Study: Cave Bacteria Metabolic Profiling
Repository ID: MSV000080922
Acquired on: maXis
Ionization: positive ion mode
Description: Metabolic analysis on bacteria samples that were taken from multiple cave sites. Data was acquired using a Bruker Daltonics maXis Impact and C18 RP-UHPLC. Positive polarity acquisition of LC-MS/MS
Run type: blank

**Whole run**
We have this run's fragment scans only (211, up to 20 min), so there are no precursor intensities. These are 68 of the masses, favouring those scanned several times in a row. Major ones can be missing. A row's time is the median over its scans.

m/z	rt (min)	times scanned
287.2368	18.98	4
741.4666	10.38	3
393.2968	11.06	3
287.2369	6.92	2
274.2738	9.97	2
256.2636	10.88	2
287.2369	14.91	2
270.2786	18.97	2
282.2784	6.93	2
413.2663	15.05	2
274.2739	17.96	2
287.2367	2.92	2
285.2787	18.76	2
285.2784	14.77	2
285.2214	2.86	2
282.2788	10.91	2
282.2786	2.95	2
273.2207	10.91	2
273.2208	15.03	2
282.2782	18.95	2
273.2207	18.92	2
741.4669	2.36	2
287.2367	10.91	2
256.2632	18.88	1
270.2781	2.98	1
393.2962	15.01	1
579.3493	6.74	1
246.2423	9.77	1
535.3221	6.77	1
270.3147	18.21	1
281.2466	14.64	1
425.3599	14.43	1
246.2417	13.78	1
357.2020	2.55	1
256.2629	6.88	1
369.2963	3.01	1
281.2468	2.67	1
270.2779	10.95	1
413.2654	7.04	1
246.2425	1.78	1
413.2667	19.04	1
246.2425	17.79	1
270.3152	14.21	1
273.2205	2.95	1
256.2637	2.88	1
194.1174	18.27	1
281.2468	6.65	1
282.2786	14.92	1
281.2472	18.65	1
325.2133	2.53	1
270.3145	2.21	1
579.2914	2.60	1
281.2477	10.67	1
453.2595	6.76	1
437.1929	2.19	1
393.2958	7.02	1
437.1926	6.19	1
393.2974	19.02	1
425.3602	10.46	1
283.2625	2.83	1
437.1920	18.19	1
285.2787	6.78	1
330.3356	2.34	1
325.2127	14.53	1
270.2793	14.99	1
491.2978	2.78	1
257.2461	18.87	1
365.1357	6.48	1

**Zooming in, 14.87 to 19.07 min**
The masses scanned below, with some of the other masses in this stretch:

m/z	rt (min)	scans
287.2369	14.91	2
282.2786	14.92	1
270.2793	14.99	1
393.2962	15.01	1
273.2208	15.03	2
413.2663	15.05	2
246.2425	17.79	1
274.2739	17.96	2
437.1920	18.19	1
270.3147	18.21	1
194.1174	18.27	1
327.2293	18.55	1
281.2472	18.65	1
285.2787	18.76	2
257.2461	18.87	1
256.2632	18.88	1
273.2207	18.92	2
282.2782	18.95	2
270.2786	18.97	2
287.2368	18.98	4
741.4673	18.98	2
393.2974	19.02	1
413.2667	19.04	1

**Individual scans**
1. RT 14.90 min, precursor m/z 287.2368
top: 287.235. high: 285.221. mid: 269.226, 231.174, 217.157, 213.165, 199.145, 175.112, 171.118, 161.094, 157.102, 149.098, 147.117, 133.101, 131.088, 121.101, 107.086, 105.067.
The ion is C20H31O+.
Ranked candidates for C20H30O [M+H]+:
C=CC1(C)CCC2=C(CC(=O)C3C(C)(C)CCCC23C)C1 (0.15)
C=CC1(C)C=C2C(=O)CC3C(C)(C)CCCC3(C)C2CC1 (0.03)
other (0.82)
Annotated peaks:
287.235 precursor
269.226 C20H29+ loss of H2O
231.174 C16H23O+ loss of C4H8
217.157 C15H21O+ loss of C5H10
213.165 C16H21+ loss of C4H10O
175.112 C12H15O+
171.118 C13H15+
161.094 C11H13O+
157.102 C12H13+
147.117 C11H15+
133.101 C10H13+
121.101 C9H13+
107.086 C8H11+

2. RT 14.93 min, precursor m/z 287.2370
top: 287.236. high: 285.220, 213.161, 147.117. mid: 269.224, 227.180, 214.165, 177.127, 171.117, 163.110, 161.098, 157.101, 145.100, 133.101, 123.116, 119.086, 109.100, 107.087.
The ion is C20H31O+.
Annotated peaks:
287.236 precursor
269.224 C20H29+ loss of H2O
227.180 C17H23+ loss of C3H8O
213.161 C16H21+ loss of C4H10O
177.127 C12H17O+
171.117 C13H15+
157.101 C12H13+
147.117 C11H15+
145.100 C11H13+
133.101 C10H13+
123.116 C9H15+
119.086 C9H11+
109.100 C8H13+
107.087 C8H11+

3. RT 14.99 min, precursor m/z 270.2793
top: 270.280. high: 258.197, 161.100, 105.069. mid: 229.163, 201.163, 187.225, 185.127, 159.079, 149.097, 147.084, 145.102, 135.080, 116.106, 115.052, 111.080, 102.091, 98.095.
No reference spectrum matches. No confident formula. Fragments with one fitting formula: 98.095 C6H12N+.

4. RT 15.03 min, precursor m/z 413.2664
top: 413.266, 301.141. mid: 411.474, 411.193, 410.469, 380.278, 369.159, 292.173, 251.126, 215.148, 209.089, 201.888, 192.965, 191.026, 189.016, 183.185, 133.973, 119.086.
Tentative composition C24H38NaO4+.

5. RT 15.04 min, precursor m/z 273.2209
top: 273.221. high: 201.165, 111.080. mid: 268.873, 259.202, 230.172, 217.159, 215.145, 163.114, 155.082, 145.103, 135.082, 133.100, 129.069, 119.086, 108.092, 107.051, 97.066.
Tentative composition C19H29O+.
Annotated peaks:
273.221 precursor
217.159 C15H21O+ loss of C4H8
215.145 C15H19O+ loss of C4H10
201.165 C15H21+ loss of C4H8O
145.103 C11H13+
135.082 C9H11O+
133.100 C10H13+
129.069 C10H9+
119.086 C9H11+
111.080 C7H11O+
107.051 C7H7O+
97.066 C6H9O+

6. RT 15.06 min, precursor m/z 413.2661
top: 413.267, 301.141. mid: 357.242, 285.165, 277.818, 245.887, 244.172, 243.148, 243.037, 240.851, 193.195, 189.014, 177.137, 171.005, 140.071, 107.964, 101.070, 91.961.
Tentative composition C24H38NaO4+.

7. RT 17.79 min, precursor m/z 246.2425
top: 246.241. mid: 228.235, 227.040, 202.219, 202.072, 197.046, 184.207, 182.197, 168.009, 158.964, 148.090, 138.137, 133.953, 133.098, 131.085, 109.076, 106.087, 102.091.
Tentative composition C14H32NO2+.

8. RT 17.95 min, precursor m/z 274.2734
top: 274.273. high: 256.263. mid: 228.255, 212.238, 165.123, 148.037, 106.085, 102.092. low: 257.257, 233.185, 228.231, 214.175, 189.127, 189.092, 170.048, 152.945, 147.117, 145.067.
Tentative composition C16H36NO2+.

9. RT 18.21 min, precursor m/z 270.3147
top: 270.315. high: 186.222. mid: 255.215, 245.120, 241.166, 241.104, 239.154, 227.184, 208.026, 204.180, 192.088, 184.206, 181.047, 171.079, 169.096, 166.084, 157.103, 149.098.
Tentative composition C18H40N+.

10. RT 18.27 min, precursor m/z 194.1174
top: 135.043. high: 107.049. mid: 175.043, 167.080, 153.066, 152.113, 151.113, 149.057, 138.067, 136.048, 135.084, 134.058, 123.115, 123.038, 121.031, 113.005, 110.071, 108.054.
Tentative composition C11H16NO2+.
Annotated peaks:
151.113 C10H15O+ loss of HNCO
135.043 C8H7O2+ loss of C3H9N
134.058 C8H8NO+ loss of C3H8O
123.115 C9H15+ loss of C2HNO2
107.049 C7H7O+ loss of C4H9NO

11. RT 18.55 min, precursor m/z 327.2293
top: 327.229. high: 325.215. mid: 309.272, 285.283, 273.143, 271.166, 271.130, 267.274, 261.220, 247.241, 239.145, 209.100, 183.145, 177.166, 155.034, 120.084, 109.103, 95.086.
Tentative composition C20H32NaO2+. Another ion of the same compound would help confirm this.

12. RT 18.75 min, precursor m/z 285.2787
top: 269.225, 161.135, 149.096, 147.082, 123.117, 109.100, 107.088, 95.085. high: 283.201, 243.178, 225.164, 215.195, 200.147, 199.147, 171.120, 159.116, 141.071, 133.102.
Tentative composition C18H37O2+. Some main peaks are unassigned, so the spectrum may be mixed.

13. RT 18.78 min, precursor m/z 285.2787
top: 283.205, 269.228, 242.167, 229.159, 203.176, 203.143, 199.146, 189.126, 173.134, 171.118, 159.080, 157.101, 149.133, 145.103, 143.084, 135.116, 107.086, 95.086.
Tentative composition C18H37O2+. This scan alone may not settle the call. Some main peaks are unassigned, so the spectrum may be mixed.

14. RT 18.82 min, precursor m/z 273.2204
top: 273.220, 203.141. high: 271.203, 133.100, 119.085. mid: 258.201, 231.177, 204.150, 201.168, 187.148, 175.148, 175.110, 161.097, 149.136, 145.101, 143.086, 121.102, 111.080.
Likely formula C19H28O ([M+H]+, ion C19H29O+).
Ranked candidates for C19H28O [M+H]+:
CC(C=CC1=C(C)CCCC1(C)C)=CC=CC=CCO (0.05)
CC(C=CC1=C(C)CCCC1(C)C)=CC=CC(C)C=O (0.05)
other (0.90)
Annotated peaks:
273.220 precursor
231.177 C16H23O+ loss of C3H6
203.141 C14H19O+ loss of C5H10
187.148 C14H19+ loss of C5H10O
175.148 C13H19+ loss of C6H10O
175.110 C12H15O+ loss of C7H14
161.097 C11H13O+
145.101 C11H13+
143.086 C11H11+
133.100 C10H13+
121.102 C9H13+
119.085 C9H11+
111.080 C7H11O+

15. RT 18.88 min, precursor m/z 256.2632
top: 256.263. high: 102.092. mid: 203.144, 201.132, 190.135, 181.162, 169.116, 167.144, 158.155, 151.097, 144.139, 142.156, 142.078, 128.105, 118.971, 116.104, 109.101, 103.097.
Tentative composition C16H34NO+.

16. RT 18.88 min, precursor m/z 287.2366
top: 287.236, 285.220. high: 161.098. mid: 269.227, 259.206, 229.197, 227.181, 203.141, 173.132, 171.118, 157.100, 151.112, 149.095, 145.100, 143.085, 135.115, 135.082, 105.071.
The ion is C20H31O+.
Annotated peaks:
287.236 precursor
269.227 C20H29+ loss of H2O
259.206 C18H27O+ loss of C2H4
229.197 C17H25+ loss of C3H6O
227.181 C17H23+ loss of C3H8O
203.141 C14H19O+ loss of C6H12
173.132 C13H17+
171.118 C13H15+
161.098 C11H13O+
157.100 C12H13+
151.112 C10H15O+
149.095 C10H13O+
145.100 C11H13+
143.085 C11H11+
135.082 C9H11O+
105.071 C8H9+

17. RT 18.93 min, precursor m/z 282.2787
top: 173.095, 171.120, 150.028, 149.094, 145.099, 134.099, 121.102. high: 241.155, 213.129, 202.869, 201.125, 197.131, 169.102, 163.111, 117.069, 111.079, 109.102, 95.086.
Tentative composition C18H36NO+. This scan alone may not settle the call. Some main peaks are unassigned, so the spectrum may be mixed.

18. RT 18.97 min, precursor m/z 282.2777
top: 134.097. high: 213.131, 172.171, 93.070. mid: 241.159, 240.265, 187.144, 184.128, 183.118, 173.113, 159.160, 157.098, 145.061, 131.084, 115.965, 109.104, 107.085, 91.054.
Tentative composition C18H36NO+. This scan alone may not settle the call. Some main peaks are unassigned, so the spectrum may be mixed.

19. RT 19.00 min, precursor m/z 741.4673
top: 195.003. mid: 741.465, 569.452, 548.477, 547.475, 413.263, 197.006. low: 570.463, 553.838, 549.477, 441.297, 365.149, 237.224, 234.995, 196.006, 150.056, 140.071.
Tentative composition C38H71NaO10P+.

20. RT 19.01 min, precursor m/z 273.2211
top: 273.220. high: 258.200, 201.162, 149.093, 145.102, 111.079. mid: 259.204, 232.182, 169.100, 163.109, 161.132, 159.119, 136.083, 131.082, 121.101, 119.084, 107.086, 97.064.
The ion is C19H29O+.
Annotated peaks:
273.220 precursor
201.162 C15H21+ loss of C4H8O
161.132 C12H17+
159.119 C12H15+
145.102 C11H13+
121.101 C9H13+
111.079 C7H11O+
107.086 C8H11+
97.064 C6H9O+

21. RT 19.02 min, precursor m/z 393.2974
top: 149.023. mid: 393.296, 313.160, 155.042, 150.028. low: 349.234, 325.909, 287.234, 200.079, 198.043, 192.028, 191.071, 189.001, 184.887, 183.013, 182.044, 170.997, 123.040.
Tentative composition C22H42NaO4+. This scan alone may not settle the call.

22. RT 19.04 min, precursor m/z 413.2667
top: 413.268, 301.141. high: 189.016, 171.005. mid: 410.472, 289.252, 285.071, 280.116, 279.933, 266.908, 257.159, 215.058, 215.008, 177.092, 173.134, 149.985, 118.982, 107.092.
Tentative composition C24H38NaO4+.

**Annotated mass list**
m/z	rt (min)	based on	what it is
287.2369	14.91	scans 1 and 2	C20H31O+
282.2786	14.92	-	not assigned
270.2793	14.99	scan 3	not assigned
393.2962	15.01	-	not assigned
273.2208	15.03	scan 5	tentatively C19H29O+
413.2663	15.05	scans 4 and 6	tentatively C24H38NaO4+
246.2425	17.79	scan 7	tentatively C14H32NO2+
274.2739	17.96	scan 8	tentatively C16H36NO2+
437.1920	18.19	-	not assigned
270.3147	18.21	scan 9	tentatively C18H40N+
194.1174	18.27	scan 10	tentatively C11H16NO2+
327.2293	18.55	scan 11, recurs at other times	tentatively C20H32NaO2+ (perhaps background, or a peak's tail)
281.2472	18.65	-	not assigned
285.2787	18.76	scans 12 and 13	tentatively C18H37O2+ (the spectrum may be mixed)
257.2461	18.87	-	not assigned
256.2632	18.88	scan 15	tentatively C16H34NO+
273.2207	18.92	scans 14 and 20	probably C19H28O [M+H]+
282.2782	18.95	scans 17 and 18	tentatively C18H36NO+ (the spectrum may be mixed)
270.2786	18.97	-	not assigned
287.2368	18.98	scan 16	C20H31O+
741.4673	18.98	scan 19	tentatively C38H71NaO10P+
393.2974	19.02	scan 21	tentatively C22H42NaO4+
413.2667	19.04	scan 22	tentatively C24H38NaO4+